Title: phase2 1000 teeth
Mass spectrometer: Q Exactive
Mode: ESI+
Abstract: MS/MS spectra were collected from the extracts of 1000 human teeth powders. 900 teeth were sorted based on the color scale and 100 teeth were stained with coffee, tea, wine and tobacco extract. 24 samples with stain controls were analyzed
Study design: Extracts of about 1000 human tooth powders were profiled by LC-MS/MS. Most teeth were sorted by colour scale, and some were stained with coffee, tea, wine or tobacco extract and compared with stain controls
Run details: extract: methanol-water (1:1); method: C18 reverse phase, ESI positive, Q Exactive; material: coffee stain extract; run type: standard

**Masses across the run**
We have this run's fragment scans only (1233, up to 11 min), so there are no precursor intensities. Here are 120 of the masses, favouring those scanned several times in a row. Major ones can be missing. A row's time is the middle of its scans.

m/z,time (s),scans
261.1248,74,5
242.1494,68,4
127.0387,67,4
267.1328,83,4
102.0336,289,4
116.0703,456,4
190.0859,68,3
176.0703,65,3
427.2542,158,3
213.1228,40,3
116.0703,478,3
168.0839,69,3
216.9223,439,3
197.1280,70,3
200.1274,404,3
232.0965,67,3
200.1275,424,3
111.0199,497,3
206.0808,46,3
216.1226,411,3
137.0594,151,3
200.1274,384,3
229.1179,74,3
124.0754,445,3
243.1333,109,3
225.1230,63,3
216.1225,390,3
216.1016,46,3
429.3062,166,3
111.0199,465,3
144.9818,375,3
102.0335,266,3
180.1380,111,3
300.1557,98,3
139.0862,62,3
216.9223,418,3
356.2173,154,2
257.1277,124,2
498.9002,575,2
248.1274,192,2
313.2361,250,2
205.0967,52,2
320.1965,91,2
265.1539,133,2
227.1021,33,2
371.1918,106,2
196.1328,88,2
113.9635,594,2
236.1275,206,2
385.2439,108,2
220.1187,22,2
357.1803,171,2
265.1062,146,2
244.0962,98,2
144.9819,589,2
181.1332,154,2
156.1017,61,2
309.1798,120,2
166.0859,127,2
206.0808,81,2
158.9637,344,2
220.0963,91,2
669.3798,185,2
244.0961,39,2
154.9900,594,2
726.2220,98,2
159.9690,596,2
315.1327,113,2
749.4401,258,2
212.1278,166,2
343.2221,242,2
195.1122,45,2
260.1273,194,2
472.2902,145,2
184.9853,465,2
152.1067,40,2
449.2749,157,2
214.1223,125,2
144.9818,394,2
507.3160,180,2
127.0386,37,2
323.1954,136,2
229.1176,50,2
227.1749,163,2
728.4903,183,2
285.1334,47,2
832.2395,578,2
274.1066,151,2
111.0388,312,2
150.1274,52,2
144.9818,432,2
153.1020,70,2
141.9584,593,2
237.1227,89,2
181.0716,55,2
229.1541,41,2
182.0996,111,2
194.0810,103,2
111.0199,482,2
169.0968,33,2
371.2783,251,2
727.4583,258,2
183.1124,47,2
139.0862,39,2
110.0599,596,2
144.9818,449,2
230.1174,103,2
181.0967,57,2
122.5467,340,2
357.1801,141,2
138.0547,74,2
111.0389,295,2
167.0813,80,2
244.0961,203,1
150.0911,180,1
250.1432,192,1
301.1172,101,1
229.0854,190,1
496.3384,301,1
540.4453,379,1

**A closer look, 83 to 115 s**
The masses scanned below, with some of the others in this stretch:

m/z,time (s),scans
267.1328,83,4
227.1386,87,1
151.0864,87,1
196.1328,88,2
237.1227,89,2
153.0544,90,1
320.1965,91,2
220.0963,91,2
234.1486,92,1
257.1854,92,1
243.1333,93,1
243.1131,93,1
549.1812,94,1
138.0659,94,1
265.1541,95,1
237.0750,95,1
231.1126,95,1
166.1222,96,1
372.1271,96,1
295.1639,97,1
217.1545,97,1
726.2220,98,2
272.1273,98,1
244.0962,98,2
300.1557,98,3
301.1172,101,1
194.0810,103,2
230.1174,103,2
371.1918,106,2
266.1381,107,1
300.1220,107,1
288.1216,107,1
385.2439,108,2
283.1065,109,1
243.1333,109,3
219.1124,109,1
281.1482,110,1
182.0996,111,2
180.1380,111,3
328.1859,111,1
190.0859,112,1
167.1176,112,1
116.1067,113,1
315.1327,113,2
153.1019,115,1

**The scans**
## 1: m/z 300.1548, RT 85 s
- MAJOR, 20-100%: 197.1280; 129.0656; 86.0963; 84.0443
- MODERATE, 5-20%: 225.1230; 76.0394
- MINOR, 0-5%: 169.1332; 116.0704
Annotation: Likely formula C13H21N3O5 ([M+H]+, ion C13H22N3O5+). Confidence 0.80.
Peak formulas, by exact mass:
  225.1230: C11H17N2O3+
  197.1280: C10H17N2O2+
  169.1332: C9H17N2O+
  129.0656: C5H9N2O2+
  116.0704: C5H10NO2+
  86.0963: C5H12N+
  84.0443: C4H6NO+
  76.0394: C2H6NO2+

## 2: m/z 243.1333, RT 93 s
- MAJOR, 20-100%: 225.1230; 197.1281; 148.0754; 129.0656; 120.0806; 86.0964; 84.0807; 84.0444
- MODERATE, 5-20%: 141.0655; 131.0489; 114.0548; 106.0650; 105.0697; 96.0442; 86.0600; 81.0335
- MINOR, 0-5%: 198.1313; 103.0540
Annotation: Likely formula C11H18N2O4 ([M+H]+, ion C11H19N2O4+). Confidence 0.80.
Candidates for C11H18N2O4 [M+H]+, with the chance of each:
  3-(5-butan-2-yl-3,6-dioxopiperazin-2-yl)propanoic acid, CCC(C)C1NC(=O)C(CCC(=O)O)NC1=O: 0.07
  PyroglutamylIsoleucine, CCC(C)C(NC(=O)C1CCC(=O)N1)C(=O)O: 0.06
  Pyroglutamylleucine, CC(C)CC(NC(=O)C1CCC(=O)N1)C(=O)O: 0.05
  none of these: 0.82
Peak formulas, by exact mass:
  225.1230: C11H17N2O3+
  197.1281: C10H17N2O2+
  148.0754: C9H10NO+
  141.0655: C6H9N2O2+
  131.0489: C9H7O+
  129.0656: C5H9N2O2+
  120.0806: C8H10N+
  114.0548: C5H8NO2+
  106.0650: C7H8N+
  105.0697: C8H9+
  103.0540: C8H7+
  96.0442: C5H6NO+
  86.0964: C5H12N+
  86.0600: C4H8NO+
  84.0807: C5H10N+
  84.0444: C4H6NO+
  81.0335: C5H5O+

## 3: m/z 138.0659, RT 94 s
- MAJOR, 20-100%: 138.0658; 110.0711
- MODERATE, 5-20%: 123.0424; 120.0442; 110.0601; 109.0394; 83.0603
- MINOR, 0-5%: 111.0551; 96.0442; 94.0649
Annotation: Ion formula C6H8N3O+; adduct and structure open. Confidence 1.00.
Peak formulas, by exact mass:
  138.0658: C6H8N3O+ (precursor)
  123.0424: C5H5N3O+•
  111.0551: C5H7N2O+
  110.0711: C5H8N3+
  109.0394: C5H5N2O+
  96.0442: C5H6NO+
  83.0603: C4H7N2+

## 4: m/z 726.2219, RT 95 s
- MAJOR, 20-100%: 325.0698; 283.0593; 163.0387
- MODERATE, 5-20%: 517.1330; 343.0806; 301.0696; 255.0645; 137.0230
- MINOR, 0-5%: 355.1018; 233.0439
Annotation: Best ion formula, uncertain: C32H40NO18+. Confidence 0.62.
Peak formulas, by exact mass:
  517.1330: C25H25O12+
  355.1018: C16H19O9+
  343.0806: C18H15O7+
  325.0698: C18H13O6+
  301.0696: C16H13O6+
  283.0593: C16H11O5+
  255.0645: C15H11O4+
  233.0439: C12H9O5+
  163.0387: C9H7O3+
  137.0230: C7H5O3+

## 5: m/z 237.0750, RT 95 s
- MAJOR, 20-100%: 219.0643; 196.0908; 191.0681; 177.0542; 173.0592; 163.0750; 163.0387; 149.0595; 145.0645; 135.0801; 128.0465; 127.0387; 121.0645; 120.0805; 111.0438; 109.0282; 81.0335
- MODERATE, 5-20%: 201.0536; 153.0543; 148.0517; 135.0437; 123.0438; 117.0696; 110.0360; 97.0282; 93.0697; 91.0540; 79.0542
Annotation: C12H13O5+ fits the precursor's mass; [M+H]+ of C12H12O5. Structure not assigned.
Peak formulas, by exact mass:
  219.0643: C12H11O4+
  201.0536: C12H9O3+
  177.0542: C10H9O3+
  173.0592: C11H9O2+
  163.0750: C10H11O2+
  163.0387: C9H7O3+
  153.0543: C8H9O3+
  149.0595: C9H9O2+
  148.0517: C9H8O2+•
  145.0645: C10H9O+
  135.0801: C9H11O+
  135.0437: C8H7O2+
  127.0387: C6H7O3+
  123.0438: C7H7O2+
  121.0645: C8H9O+
  117.0696: C9H9+
  111.0438: C6H7O2+
  110.0360: C6H6O2+•
  109.0282: C6H5O2+
  97.0282: C5H5O2+
  93.0697: C7H9+
  91.0540: C7H7+
  81.0335: C5H5O+
  79.0542: C6H7+

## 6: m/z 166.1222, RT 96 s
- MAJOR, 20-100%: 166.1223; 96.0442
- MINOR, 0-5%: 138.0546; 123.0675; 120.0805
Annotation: Ion formula C10H16NO+; adduct and structure open. Confidence 0.99.
Peak formulas, by exact mass:
  166.1223: C10H16NO+ (precursor)
  123.0675: C7H9NO+•
  120.0805: C8H10N+
  96.0442: C5H6NO+

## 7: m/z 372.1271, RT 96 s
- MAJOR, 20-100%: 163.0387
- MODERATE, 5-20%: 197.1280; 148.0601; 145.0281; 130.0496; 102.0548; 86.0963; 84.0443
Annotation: Likely Chlorogenic Acid, O=C(C=Cc1ccc(O)c(O)c1)OC1CC(O)(C(=O)O)CC(O)C1O (C16H18O9, [M+NH4]+). Confidence 0.82.
Candidates for C16H18O9 [M+NH4]+, with the chance of each:
  Chlorogenic Acid, O=C(C=Cc1ccc(O)c(O)c1)OC1CC(O)(C(=O)O)CC(O)C1O: 0.82
  1-Caffeoylquinic acid, O=C(C=Cc1ccc(O)c(O)c1)OC1(C(=O)O)CC(O)C(O)C(O)C1: 0.06
  Cryptochlorogenic acid, O=C(C=Cc1ccc(O)c(O)c1)OC1C(O)CC(O)(C(=O)O)CC1O: 0.03
  none of these: 0.09
Peak formulas, by exact mass:
  163.0387: C9H7O3+ caffeoyl acylium
  145.0281: C9H5O2+

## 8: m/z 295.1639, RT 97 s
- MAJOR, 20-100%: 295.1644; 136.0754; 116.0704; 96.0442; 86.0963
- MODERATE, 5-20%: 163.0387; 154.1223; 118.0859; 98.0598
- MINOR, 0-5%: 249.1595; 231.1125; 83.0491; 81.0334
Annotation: Formula only (level 4): C15H22N2O4, [M+H]+.
Peak formulas, by exact mass:
  295.1644: C15H23N2O4+ (precursor)
  249.1595: C14H21N2O2+
  231.1125: C13H15N2O2+
  163.0387: C9H7O3+
  154.1223: C9H16NO+
  136.0754: C8H10NO+
  118.0859: C5H12NO2+
  116.0704: C5H10NO2+
  98.0598: C5H8NO+
  96.0442: C5H6NO+
  86.0963: C5H12N+
  83.0491: C5H7O+
  81.0334: C5H5O+

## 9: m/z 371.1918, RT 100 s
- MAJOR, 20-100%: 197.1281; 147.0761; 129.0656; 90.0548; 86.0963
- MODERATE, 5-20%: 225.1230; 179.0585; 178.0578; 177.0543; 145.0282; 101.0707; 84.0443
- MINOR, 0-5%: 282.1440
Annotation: Likely formula C16H26N4O6 ([M+H]+, ion C16H27N4O6+). Confidence 0.92.
Candidates for C16H26N4O6 [M+H]+, with the chance of each:
  CCC(C)C(NC(=O)C1CCC(=O)N1)C(=O)NCC(=O)NC(C)C(=O)O (in silico): 0.13
  CC(C)CC(NC(=O)C1CCC(=O)N1)C(=O)NCC(=O)NC(C)C(=O)O (in silico): 0.03
  none of these: 0.84
Peak formulas, by exact mass:
  282.1440: C13H20N3O4+
  225.1230: C11H17N2O3+
  197.1281: C10H17N2O2+
  177.0543: C10H9O3+
  147.0761: C5H11N2O3+
  145.0282: C9H5O2+
  129.0656: C5H9N2O2+
  101.0707: C4H9N2O+
  90.0548: C3H8NO2+
  86.0963: C5H12N+
  84.0443: C4H6NO+

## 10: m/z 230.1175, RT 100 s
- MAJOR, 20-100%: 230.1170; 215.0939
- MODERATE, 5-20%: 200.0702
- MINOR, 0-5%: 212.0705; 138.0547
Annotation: Best ion formula, uncertain: C14H16NO2+. Confidence 0.64.
Peak formulas, by exact mass:
  230.1170: C14H16NO2+ (precursor)
  215.0939: C13H13NO2+•
  200.0702: C12H10NO2+
  138.0547: C7H8NO2+

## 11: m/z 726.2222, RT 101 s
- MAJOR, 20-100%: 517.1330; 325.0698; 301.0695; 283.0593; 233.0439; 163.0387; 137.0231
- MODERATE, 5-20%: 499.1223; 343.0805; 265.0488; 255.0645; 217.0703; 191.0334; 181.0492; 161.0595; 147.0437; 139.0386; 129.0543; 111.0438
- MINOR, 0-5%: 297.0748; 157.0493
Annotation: Appears at about the same time as scan 7, and the two masses fit one molecule, C16H18O9, as [M+NH4]+ there and [2M+NH4]+ here. That would make the ion C32H40NO18+.
Peak formulas, by exact mass:
  517.1330: C25H25O12+
  499.1223: C25H23O11+
  343.0805: C18H15O7+
  325.0698: C18H13O6+
  301.0695: C16H13O6+
  297.0748: C17H13O5+
  283.0593: C16H11O5+
  265.0488: C16H9O4+
  255.0645: C15H11O4+
  233.0439: C12H9O5+
  217.0703: C9H13O6+
  191.0334: C10H7O4+
  181.0492: C9H9O4+
  163.0387: C9H7O3+
  161.0595: C10H9O2+
  157.0493: C7H9O4+
  147.0437: C9H7O2+
  139.0386: C7H7O3+
  137.0231: C7H5O3+
  129.0543: C6H9O3+
  111.0438: C6H7O2+

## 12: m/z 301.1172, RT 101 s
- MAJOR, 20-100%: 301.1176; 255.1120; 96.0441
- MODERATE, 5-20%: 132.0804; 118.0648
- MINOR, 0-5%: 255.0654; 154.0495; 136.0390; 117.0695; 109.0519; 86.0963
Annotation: Likely formula C16H17N2O4 ([M]+, ion C16H17N2O4+). Confidence 0.89.
Candidates for C16H17N2O4 [M]+, with the chance of each:
  O=C(C[n+]1cccc(O)c1)NC(Cc1ccccc1)C(=O)O (in silico): 0.20
  none of these: 0.80
Peak formulas, by exact mass:
  301.1176: C16H17N2O4+ (precursor)
  255.1120: C15H15N2O2+
  255.0654: C15H11O4+
  154.0495: C7H8NO3+
  136.0390: C7H6NO2+
  132.0804: C9H10N+
  118.0648: C8H8N+
  117.0695: C9H9+
  96.0441: C5H6NO+

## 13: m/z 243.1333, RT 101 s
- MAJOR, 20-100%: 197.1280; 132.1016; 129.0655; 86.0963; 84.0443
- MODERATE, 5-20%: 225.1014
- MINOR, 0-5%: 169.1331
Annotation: Likely formula C11H18N2O4 ([M+H]+, ion C11H19N2O4+). Confidence 0.84.
Candidates for C11H18N2O4 [M+H]+, with the chance of each:
  3-(5-butan-2-yl-3,6-dioxopiperazin-2-yl)propanoic acid, CCC(C)C1NC(=O)C(CCC(=O)O)NC1=O: 0.07
  PyroglutamylIsoleucine, CCC(C)C(NC(=O)C1CCC(=O)N1)C(=O)O: 0.06
  Pyroglutamylleucine, CC(C)CC(NC(=O)C1CCC(=O)N1)C(=O)O: 0.05
  none of these: 0.82
Peak formulas, by exact mass:
  197.1280: C10H17N2O2+
  169.1331: C9H17N2O+
  132.1016: C6H14NO2+
  129.0655: C5H9N2O2+
  86.0963: C5H12N+
  84.0443: C4H6NO+

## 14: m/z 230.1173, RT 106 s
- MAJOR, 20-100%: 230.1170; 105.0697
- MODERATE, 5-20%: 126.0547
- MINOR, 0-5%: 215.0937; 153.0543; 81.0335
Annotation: Best ion formula, uncertain: C14H16NO2+. Confidence 0.50.
Peak formulas, by exact mass:
  230.1170: C14H16NO2+ (precursor)
  126.0547: C6H8NO2+
  105.0697: C8H9+
  81.0335: C5H5O+

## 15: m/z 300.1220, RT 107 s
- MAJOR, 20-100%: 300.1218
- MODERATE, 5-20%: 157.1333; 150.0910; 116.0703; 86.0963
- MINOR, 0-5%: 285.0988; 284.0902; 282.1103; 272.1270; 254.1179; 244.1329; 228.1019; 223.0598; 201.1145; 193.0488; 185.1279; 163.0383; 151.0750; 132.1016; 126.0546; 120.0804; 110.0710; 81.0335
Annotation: Likely formula C17H17NO4 ([M+H]+, ion C17H18NO4+). Confidence 0.74.
Peak formulas, by exact mass:
  300.1218: C17H18NO4+ (precursor)
  285.0988: C16H15NO4+•
  284.0902: C16H14NO4+
  272.1270: C16H18NO3+
  254.1179: C16H16NO2+
  244.1329: C15H18NO2+
  228.1019: C14H14NO2+
  193.0488: C10H9O4+
  163.0383: C9H7O3+
  151.0750: C9H11O2+
  150.0910: C9H12NO+
  126.0546: C6H8NO2+
  120.0804: C8H10N+
  116.0703: C5H10NO2+
  86.0963: C5H12N+
  81.0335: C5H5O+

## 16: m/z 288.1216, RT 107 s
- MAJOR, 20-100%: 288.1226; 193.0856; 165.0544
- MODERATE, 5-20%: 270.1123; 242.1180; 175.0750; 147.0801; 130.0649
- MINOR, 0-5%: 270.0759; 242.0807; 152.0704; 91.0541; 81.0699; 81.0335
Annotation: Formula C16H17NO4 ([M+H]+), rings plus double bonds: 9. No structure assigned.
Peak formulas, by exact mass:
  288.1226: C16H18NO4+ (precursor)
  270.1123: C16H16NO3+
  242.1180: C15H16NO2+
  242.0807: C14H12NO3+
  193.0856: C11H13O3+
  175.0750: C11H11O2+
  165.0544: C9H9O3+
  152.0704: C8H10NO2+
  147.0801: C10H11O+
  130.0649: C9H8N+
  91.0541: C7H7+
  81.0699: C6H9+
  81.0335: C5H5O+

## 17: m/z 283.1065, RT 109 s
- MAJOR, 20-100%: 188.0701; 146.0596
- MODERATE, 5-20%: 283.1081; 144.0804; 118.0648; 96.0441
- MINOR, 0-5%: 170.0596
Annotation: Ion formula C16H15N2O3+; adduct and structure open. Confidence 0.94.
Candidates for C16H15N2O3 [M]+, with the chance of each:
  O=C(O)C(Cc1c[nH]c2ccccc12)[n+]1cccc(O)c1 (in silico): 0.23
  none of these: 0.77
Peak formulas, by exact mass:
  283.1081: C16H15N2O3+ (precursor)
  188.0701: C11H10NO2+
  170.0596: C11H8NO+
  146.0596: C9H8NO+
  144.0804: C10H10N+
  118.0648: C8H8N+
  96.0441: C5H6NO+

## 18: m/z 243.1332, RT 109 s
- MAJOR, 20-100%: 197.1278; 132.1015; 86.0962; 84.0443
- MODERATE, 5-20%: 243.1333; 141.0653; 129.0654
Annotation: Likely formula C11H18N2O4 ([M+H]+, ion C11H19N2O4+). Confidence 0.83.
Candidates for C11H18N2O4 [M+H]+, with the chance of each:
  3-(5-butan-2-yl-3,6-dioxopiperazin-2-yl)propanoic acid, CCC(C)C1NC(=O)C(CCC(=O)O)NC1=O: 0.07
  PyroglutamylIsoleucine, CCC(C)C(NC(=O)C1CCC(=O)N1)C(=O)O: 0.06
  Pyroglutamylleucine, CC(C)CC(NC(=O)C1CCC(=O)N1)C(=O)O: 0.05
  none of these: 0.82
Peak formulas, by exact mass:
  243.1333: C11H19N2O4+ (precursor)
  197.1278: C10H17N2O2+
  141.0653: C6H9N2O2+
  132.1015: C6H14NO2+
  129.0654: C5H9N2O2+
  86.0962: C5H12N+
  84.0443: C4H6NO+

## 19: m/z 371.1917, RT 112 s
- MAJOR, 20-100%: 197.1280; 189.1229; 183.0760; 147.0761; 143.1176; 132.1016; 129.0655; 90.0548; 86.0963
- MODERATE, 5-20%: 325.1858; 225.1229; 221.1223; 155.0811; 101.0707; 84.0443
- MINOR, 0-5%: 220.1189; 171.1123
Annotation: Best ion formula, uncertain: C16H27N4O6+. Confidence 0.80.
Peak formulas, by exact mass:
  325.1858: C15H25N4O4+
  225.1229: C11H17N2O3+
  197.1280: C10H17N2O2+
  189.1229: C8H17N2O3+
  183.0760: C8H11N2O3+
  171.1123: C8H15N2O2+
  155.0811: C7H11N2O2+
  147.0761: C5H11N2O3+
  143.1176: C7H15N2O+
  132.1016: C6H14NO2+
  129.0655: C5H9N2O2+
  101.0707: C4H9N2O+
  90.0548: C3H8NO2+
  86.0963: C5H12N+
  84.0443: C4H6NO+

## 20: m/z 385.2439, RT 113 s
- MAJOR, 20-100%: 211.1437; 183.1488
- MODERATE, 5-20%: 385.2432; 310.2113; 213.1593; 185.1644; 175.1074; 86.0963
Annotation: Likely formula C18H32N4O5 ([M+H]+, ion C18H33N4O5+). Confidence 1.00.
Candidates for C18H32N4O5 [M+H]+, with the chance of each:
  CCC(C)C(NC(=O)C1CCCN1)C(=O)NC(C(=O)NCC(=O)O)C(C)C (in silico): 0.08
  CC(C)CC(NC(=O)C1CCCN1)C(=O)NC(C(=O)NCC(=O)O)C(C)C (in silico): 0.07
  none of these: 0.85
Peak formulas, by exact mass:
  385.2432: C18H33N4O5+ (precursor)
  310.2113: C16H28N3O3+
  213.1593: C11H21N2O2+
  211.1437: C11H19N2O2+
  185.1644: C10H21N2O+
  183.1488: C10H19N2O+
  175.1074: C7H15N2O3+
  86.0963: C5H12N+

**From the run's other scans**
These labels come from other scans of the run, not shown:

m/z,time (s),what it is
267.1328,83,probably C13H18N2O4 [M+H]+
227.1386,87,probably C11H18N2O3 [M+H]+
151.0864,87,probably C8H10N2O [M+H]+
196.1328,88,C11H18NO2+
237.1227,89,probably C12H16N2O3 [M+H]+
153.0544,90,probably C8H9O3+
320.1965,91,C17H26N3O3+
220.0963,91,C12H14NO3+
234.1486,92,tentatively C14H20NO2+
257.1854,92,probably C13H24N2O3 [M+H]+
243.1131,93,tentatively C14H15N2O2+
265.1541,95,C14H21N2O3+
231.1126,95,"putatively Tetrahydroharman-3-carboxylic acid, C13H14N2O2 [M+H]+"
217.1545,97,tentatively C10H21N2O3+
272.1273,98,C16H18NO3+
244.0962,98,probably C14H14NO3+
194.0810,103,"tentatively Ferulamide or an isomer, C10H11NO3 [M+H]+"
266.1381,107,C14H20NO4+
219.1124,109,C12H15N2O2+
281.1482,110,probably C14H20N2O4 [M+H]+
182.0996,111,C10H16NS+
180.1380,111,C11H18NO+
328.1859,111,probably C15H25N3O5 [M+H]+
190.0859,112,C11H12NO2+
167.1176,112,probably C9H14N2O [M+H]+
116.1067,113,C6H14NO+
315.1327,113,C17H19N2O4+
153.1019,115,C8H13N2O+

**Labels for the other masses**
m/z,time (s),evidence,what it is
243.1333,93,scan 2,probably C11H18N2O4 [M+H]+
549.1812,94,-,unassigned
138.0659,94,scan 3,C6H8N3O+
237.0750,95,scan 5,probably C12H12O5 [M+H]+
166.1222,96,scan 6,C10H16NO+
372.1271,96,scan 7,"likely Chlorogenic Acid, C16H18O9 [M+NH4]+"
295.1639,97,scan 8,probably C15H22N2O4 [M+H]+
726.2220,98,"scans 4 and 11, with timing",probably [2M+NH4]+ of the molecule that gives 372.1271 (likely Chlorogenic Acid)
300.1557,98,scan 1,probably C13H21N3O5 [M+H]+
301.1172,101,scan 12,probably C16H17N2O4 [M]+
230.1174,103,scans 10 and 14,tentatively C14H16NO2+
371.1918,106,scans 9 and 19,probably C16H26N4O6 [M+H]+
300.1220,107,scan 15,probably C17H17NO4 [M+H]+
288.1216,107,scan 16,probably C16H17NO4 [M+H]+
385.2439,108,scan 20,probably C18H32N4O5 [M+H]+
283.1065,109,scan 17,C16H15N2O3+
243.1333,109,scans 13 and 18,probably C11H18N2O4 [M+H]+

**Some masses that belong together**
- At 96 s, 2 masses probably come from one molecule, likely Chlorogenic Acid (C16H18O9): 372.1271 [M+NH4]+ and 726.2220 [2M+NH4]+.